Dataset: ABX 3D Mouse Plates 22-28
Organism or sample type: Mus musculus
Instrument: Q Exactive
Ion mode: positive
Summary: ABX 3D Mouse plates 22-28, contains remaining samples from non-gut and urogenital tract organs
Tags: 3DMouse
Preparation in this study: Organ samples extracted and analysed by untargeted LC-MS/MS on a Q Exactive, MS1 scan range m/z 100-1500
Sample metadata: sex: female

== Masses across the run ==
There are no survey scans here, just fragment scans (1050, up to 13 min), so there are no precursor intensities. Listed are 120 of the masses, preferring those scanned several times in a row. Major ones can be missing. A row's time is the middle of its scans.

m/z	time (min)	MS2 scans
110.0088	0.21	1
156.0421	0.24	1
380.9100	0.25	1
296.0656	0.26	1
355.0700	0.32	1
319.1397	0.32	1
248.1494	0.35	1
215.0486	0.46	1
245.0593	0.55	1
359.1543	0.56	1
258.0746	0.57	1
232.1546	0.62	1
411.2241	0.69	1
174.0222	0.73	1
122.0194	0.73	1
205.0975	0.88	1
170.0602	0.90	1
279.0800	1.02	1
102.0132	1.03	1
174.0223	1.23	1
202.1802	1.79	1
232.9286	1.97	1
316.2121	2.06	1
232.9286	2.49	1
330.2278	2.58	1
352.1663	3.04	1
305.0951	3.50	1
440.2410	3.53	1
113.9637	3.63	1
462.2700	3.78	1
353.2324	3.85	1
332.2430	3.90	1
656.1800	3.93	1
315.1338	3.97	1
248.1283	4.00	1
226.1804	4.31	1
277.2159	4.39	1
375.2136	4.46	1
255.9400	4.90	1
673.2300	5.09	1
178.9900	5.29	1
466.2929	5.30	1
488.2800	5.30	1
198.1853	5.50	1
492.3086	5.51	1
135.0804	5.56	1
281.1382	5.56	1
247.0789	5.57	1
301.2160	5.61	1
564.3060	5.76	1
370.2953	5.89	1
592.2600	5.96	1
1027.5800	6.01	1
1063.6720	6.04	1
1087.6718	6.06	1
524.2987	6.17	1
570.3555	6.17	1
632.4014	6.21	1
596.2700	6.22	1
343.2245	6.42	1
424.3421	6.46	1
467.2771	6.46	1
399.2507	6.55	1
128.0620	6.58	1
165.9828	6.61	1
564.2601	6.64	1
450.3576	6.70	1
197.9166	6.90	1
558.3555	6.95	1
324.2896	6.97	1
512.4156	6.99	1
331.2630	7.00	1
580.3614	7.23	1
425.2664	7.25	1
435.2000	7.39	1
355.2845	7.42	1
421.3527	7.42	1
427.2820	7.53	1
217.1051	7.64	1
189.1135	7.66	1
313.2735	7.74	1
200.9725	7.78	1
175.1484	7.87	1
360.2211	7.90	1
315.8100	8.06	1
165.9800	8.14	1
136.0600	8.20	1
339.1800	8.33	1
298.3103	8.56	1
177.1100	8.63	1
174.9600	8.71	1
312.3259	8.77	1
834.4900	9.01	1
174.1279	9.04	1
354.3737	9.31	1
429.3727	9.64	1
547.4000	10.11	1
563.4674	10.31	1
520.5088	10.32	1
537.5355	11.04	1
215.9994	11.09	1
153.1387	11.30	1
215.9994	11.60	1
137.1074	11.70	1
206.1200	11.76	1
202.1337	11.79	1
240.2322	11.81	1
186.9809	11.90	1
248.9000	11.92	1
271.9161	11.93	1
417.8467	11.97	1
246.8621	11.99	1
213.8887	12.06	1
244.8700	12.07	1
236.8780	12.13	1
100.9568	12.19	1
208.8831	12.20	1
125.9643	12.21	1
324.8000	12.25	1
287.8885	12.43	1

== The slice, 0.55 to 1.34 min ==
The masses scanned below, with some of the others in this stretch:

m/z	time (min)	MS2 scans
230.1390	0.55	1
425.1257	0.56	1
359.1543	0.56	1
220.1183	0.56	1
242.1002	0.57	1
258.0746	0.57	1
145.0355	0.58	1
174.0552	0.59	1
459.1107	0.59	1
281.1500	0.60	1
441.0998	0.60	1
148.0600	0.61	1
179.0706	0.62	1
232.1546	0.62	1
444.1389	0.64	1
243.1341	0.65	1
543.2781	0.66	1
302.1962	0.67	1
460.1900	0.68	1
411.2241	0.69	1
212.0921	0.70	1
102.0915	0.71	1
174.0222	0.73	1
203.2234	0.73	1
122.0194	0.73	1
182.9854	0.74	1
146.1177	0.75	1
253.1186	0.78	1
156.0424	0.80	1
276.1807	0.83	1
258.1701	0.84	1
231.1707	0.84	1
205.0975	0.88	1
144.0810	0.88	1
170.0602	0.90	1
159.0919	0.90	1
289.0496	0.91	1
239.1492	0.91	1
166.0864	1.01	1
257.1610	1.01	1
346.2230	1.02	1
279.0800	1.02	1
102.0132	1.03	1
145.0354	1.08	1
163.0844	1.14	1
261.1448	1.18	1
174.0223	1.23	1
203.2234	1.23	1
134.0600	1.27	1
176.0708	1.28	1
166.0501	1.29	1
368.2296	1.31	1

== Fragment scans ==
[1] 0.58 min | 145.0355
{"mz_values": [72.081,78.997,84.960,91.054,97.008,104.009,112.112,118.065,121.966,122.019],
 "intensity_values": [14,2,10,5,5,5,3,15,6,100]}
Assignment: No confident formula. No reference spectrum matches.

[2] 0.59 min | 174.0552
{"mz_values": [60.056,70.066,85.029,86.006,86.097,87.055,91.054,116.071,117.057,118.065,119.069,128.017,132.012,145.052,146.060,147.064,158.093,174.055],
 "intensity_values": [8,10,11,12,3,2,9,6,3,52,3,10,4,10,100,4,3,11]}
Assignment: Composition C10H8NO2+; not identified further.
Peaks:
174.055 = precursor
146.060 = C9H8NO+ (CO lost)
145.052 = C9H7NO+•
118.065 = C8H8N+ (C2O2 lost)
91.054 = C7H7+ (C3HNO2 lost)
85.029 = C4H5O2+ (C6H3N lost)

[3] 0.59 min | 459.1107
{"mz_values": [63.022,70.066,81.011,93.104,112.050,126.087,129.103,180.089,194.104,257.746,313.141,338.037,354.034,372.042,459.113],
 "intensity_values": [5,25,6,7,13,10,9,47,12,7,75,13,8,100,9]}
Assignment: Low-mass fragments fit 129.103 C6H13N2O+, 112.050 C4H6N3O+, 70.066 C4H8N+. No confident formula. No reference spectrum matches.

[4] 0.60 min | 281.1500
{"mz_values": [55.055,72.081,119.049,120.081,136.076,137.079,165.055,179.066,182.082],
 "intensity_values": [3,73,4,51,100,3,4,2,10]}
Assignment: [M+H]+ of C14H20N2O4; probably Val-Tyr, CC(C)C(N)C(=O)NC(Cc1ccc(O)cc1)C(=O)O or a near isomer.
Peaks:
182.082 = C9H12NO3+ (C5H9NO lost)
136.076 = C8H10NO+
120.081 = C8H10N+
72.081 = C4H10N+

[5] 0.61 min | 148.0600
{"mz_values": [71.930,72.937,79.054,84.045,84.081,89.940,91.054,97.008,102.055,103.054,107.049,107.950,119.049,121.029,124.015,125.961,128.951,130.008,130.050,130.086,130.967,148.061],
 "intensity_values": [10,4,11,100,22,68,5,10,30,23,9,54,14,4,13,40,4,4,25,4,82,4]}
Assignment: Likely glutamic acid, NC(CCC(=O)O)C(=O)O (C5H9NO4, [M+H]+). Some main peaks are unassigned, so the spectrum may be mixed.

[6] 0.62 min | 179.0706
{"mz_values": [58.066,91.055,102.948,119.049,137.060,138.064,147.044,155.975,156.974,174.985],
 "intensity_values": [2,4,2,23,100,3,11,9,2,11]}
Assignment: Composition C10H11O3+; not identified further.
Chance of each structure for C10H12O4 [M+H-H2O]+:
4Hydroxy3MEthoxyPhenylPropionic acid, COc1cc(CCC(=O)O)ccc1O, p=28%
COc1ccc(CCC(=O)O)cc1O, p=8%
something else, p=64%
Peaks:
147.044 = C9H7O2+ (CH4O lost)
137.060 = C8H9O2+ (C2H2O lost)
119.049 = C8H7O+ (C2H4O2 lost)

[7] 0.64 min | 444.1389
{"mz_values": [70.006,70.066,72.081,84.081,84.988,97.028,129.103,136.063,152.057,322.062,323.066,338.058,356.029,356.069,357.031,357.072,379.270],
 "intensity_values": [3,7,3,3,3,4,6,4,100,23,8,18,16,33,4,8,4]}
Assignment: Low-mass fragments fit 129.103 C6H13N2O+, 70.066 C4H8N+. No confident formula. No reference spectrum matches.

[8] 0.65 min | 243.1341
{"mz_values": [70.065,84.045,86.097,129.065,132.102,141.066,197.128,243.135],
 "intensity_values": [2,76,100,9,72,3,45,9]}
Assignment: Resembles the [M+H]+ spectrum of Pyroglutamylvaline (CC(C)C(NC(=O)C1CCC(=O)N1)C(=O)O, m/z 229.1183); the precursor differs by +CH2. 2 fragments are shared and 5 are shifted. Likely C11H18N2O4, observed as [M+H]+. Suggests one more CH2 (methylated form or homolog). The formula is firmer than the structure.
Peaks:
243.135 = precursor
197.128 = C10H17N2O2+ (CH2O2 lost)
132.102 = C6H14NO2+
129.065 = C5H9N2O2+
86.097 = C5H12N+
84.045 = C4H6NO+
70.065 = C4H8N+

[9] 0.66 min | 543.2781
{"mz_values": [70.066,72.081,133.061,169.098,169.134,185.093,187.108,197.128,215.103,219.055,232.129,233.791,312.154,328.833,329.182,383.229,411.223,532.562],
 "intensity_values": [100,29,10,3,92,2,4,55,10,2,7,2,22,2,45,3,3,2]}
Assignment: Ion C23H39N6O9+, likely [M+H]+ of C23H38N6O9; structure open.
Chance of each structure for C23H38N6O9 [M+H]+:
CC(C)C(N)C(=O)NC(CC(=O)O)C(=O)N1CCCC1C(=O)NC(C(=O)NC(CC(N)=O)C(=O)O)C(C)C (in silico), p=20%
something else, p=80%
Peaks:
232.129 = C9H18N3O4+
197.128 = C10H17N2O2+
169.134 = C9H17N2O+
133.061 = C4H9N2O3+
72.081 = C4H10N+
70.066 = C4H8N+

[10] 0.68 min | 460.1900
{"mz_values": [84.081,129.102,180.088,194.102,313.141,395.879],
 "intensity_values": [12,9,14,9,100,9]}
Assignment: Low-mass fragments fit 129.102 C6H13N2O+, 84.081 C5H10N+. No confident formula. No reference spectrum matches.

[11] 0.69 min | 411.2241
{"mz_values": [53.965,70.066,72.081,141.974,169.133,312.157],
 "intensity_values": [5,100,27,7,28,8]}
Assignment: Best ion formula, uncertain: C19H31N4O6+.
Peaks:
169.133 = C9H17N2O+
72.081 = C4H10N+
70.066 = C4H8N+

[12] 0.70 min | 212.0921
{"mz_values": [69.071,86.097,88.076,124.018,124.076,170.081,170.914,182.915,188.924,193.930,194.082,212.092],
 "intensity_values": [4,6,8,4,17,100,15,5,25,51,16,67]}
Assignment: Composition C10H14NO4+; not identified further.
Chance of each structure for C10H13NO4 [M+H]+:
CC(C)(C)C1=C(C(=O)O)N2C(=O)CC2O1, p=7%
CC(=O)N1CC2C(=O)CCC2(C(=O)O)C1, p=6%
CCCC=C1OC2CC(=O)N2C1C(=O)O, p=4%
4-acetyl-3-morpholin-4-yl-2H-furan-5-one, CC(=O)C1=C(N2CCOCC2)COC1=O, p=4%
something else, p=79%
Peaks:
212.092 = precursor
194.082 = C10H12NO3+ (H2O lost)
170.081 = C8H12NO3+ (C2H2O lost)
124.076 = C7H10NO+ (C3H4O3 lost)
88.076 = C4H10NO+

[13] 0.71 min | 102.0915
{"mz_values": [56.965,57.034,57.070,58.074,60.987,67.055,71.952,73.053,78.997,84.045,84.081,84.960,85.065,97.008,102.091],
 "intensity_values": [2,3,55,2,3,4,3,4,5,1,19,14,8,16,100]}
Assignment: Composition C5H12NO+; not identified further. Possibly formed in the source.
Peaks:
102.091 = precursor
85.065 = C5H9O+ (NH3 lost)
84.081 = C5H10N+ (H2O lost)
67.055 = C5H7+ (H2O + NH3 lost)
57.070 = C4H9+ (CH3NO lost)
57.034 = C3H5O+ (C2H7N lost)

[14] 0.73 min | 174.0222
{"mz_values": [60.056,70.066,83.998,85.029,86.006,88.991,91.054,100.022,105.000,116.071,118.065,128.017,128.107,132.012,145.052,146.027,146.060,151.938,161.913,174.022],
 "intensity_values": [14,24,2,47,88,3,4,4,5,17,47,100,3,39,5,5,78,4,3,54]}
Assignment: Best ion formula, uncertain: C6H8NO3S+.
Chance of each structure:
CC(=O)C1=NC(C(=O)O)CS1 as [M+H]+ (in silico), p=10%
7-oxo-4-thia-1-azabicyclo[3.2.0]heptane-2-carboxylic acid, O=C(O)C1CSC2CC(=O)N21 as [M+H]+, p=9%
7-oxo-3-thia-1-azabicyclo[3.2.0]heptane-2-carboxylic acid, O=C(O)C1SCC2CC(=O)N21 as [M+H]+, p=8%
2-(carboxymethyl)-1,3-thiazolidine-4-carboxylic acid, O=C(O)CC1NC(C(=O)O)CS1 as [M+H-H2O]+, p=6%
something else, p=67%
Peaks:
174.022 = precursor
146.027 = C5H8NO2S+ (CO lost)
132.012 = C4H6NO2S+ (C2H2O lost)
128.017 = C5H6NOS+ (CH2O2 lost)
105.000 = C3H5O2S+ (C3H3NO lost)
100.022 = C4H6NS+ (C2H2O3 lost)
86.006 = C3H4NS+ (C3H4O3 lost)
85.029 = C4H5O2+ (C2H3NOS lost)
70.066 = C4H8N+

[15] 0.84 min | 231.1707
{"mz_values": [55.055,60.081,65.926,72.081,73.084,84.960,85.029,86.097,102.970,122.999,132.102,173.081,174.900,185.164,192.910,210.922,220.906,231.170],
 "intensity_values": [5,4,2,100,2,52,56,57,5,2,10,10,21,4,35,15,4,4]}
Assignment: Ion C11H23N2O3+, likely [M+H]+ of C11H22N2O3; structure open.
Chance of each structure for C11H22N2O3 [M+H]+:
Valylleucine, CC(C)CC(NC(=O)C(N)C(C)C)C(=O)O, p=18%
ValylIsoleucine, CCC(C)C(NC(=O)C(N)C(C)C)C(=O)O, p=8%
something else, p=74%
Peaks:
231.170 = precursor
132.102 = C6H14NO2+ (C5H9NO lost)
86.097 = C5H12N+
85.029 = C4H5O2+
72.081 = C4H10N+
55.055 = C4H7+

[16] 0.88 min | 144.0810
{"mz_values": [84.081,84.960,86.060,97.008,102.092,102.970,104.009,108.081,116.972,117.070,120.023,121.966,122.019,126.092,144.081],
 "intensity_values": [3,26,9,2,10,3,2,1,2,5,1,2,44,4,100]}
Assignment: Best ion formula, uncertain: C10H10N+. The call may need more than this one scan.

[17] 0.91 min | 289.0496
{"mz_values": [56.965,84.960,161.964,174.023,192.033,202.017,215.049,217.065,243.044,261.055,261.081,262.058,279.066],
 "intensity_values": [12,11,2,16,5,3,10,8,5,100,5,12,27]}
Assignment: Neutral losses: CO to 261.055, C2H2O3 to 215.049. Candidate ion formulas, none certain: C10H13N2O6S+, score 0.10. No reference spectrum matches.

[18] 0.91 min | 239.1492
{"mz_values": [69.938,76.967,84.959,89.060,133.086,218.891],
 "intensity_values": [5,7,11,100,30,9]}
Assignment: Likely pentaethylene glycol, OCCOCCOCCOCCOCCO (C10H22O6, [M+H]+).
Chance of each structure for C10H22O6 [M+H]+:
pentaethylene glycol, OCCOCCOCCOCCOCCO, p=73%
something else, p=27%
Peaks:
133.086 = C6H13O3+ from *CCOCCOCCO
89.060 = C4H9O2+ from *CCOCCO

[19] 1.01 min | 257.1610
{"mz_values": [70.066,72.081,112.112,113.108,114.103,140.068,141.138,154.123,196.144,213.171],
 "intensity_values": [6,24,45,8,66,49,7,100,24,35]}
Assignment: Ion C11H21N4O3+, likely [M+H]+ of C11H20N4O3; structure open.
Peaks:
213.171 = C10H21N4O+ (CO2 lost)
196.144 = C10H18N3O+ (CH3NO2 lost)
154.123 = C9H16NO+
114.103 = C5H12N3+
113.108 = C6H13N2+
112.112 = C7H14N+
72.081 = C4H10N+
70.066 = C4H8N+

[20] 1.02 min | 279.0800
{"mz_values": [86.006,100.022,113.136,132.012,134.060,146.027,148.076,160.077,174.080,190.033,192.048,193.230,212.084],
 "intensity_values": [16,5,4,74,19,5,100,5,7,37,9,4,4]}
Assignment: [M+H]+ of C13H14N2O3S; best candidate, uncertain: O=C(O)C1CSC(Cc2c[nH]c3ccc(O)cc23)N1. Likely class: Carboxylic acids and derivatives.
Chance of each structure for C13H14N2O3S [M+H]+:
O=C(O)C1CSC(Cc2c[nH]c3ccc(O)cc23)N1, p=69%
something else, p=31%
Peaks:
192.048 = C10H10NOS+ (C3H5NO2 lost)
190.033 = C10H8NOS+ (C3H7NO2 lost)
160.077 = C10H10NO+
148.076 = C9H10NO+
146.027 = C5H8NO2S+
134.060 = C8H8NO+
132.012 = C4H6NO2S+
100.022 = C4H6NS+
86.006 = C3H4NS+

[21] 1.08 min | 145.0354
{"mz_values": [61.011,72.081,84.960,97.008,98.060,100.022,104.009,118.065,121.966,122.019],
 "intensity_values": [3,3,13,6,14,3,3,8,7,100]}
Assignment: No confident formula. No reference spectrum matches.

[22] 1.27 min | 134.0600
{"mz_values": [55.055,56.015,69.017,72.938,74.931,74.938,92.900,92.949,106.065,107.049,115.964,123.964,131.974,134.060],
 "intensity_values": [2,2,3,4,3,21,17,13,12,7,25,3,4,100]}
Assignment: Composition C8H8NO+; not identified further. Possibly formed in the source.

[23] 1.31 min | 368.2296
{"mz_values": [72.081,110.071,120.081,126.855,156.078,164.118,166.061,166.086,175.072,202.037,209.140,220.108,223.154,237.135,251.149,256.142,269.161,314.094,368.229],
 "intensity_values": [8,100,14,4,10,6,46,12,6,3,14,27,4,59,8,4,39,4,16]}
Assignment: Tentatively CC(C)CC(NC(=O)C(Cc1cnc[nH]1)NC(=O)C(N)C(C)C)C(=O)O or a related isomer (C17H29N5O4, [M+H]+).
Chance of each structure for C17H29N5O4 [M+H]+:
CCC(C)C(NC(=O)C(Cc1cnc[nH]1)NC(=O)C(N)C(C)C)C(=O)O, p=12%
CC(C)CC(NC(=O)C(Cc1cnc[nH]1)NC(=O)C(N)C(C)C)C(=O)O, p=12%
something else, p=76%
Peaks:
368.229 = precursor
269.161 = C12H21N4O3+ (C5H9NO lost)
237.135 = C11H17N4O2+
220.108 = C11H14N3O2+
209.140 = C10H17N4O+
175.072 = C6H11N2O4+
166.086 = C9H12NO2+
166.061 = C7H8N3O2+
164.118 = C9H14N3+
120.081 = C8H10N+
110.071 = C5H8N3+
72.081 = C4H10N+

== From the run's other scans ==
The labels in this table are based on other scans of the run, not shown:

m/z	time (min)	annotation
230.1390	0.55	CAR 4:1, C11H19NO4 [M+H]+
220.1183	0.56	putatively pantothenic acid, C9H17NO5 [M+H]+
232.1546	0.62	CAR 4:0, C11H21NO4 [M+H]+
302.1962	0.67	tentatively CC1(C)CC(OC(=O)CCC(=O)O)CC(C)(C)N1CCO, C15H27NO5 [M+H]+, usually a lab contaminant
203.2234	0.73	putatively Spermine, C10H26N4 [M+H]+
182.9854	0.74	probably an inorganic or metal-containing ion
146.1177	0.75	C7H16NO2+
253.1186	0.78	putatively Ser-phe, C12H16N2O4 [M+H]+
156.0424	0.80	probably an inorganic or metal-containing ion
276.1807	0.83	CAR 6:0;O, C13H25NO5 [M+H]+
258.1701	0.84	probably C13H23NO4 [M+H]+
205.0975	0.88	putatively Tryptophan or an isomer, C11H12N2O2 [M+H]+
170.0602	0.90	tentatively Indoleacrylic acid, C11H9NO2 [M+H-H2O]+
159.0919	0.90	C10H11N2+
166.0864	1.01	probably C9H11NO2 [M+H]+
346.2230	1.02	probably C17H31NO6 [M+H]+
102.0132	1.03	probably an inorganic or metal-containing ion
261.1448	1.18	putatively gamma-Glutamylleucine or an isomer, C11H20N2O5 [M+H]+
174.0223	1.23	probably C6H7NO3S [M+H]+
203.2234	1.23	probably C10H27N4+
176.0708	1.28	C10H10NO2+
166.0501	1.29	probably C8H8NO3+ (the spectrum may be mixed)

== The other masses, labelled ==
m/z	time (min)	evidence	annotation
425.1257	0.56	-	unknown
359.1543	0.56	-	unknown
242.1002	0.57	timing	probably [M+Na]+ of the molecule that gives 220.1183 (putatively pantothenic acid)
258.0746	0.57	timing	probably [M+K]+ of the molecule that gives 220.1183 (putatively pantothenic acid)
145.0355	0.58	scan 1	unknown
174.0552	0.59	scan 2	C10H8NO2+
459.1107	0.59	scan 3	unknown
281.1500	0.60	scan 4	likely Val-Tyr or an isomer, C14H20N2O4 [M+H]+
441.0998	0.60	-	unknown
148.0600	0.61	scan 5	likely glutamic acid, C5H9NO4 [M+H]+ (the spectrum may be mixed)
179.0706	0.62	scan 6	C10H11O3+
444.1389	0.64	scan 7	unknown
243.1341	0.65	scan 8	probably C11H18N2O4 [M+H]+
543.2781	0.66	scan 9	probably C23H38N6O9 [M+H]+
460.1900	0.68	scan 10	unknown
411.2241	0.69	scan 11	tentatively C19H31N4O6+
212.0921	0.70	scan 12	C10H14NO4+
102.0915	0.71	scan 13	C5H12NO+
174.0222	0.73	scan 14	tentatively C6H8NO3S+
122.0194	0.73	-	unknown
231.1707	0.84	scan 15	probably C11H22N2O3 [M+H]+
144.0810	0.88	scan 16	tentatively C10H10N+
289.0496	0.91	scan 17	unknown
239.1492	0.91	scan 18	likely pentaethylene glycol, C10H22O6 [M+H]+, usually a lab contaminant
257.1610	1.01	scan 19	probably C11H20N4O3 [M+H]+
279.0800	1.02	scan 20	tentatively O=C(O)C1CSC(Cc2c[nH]c3ccc(O)cc23)N1, C13H14N2O3S [M+H]+
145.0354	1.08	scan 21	unknown
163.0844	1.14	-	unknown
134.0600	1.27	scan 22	probably C8H8NO+
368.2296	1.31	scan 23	tentatively CC(C)CC(NC(=O)C(Cc1cnc[nH]1)NC(=O)C(N)C(C)C)C(=O)O or an isomer, C17H29N5O4 [M+H]+

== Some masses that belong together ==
- At 0.56 min, 3 masses probably come from one molecule, putatively pantothenic acid (C9H17NO5): 220.1183 [M+H]+, 242.1002 [M+Na]+ and 258.0746 [M+K]+.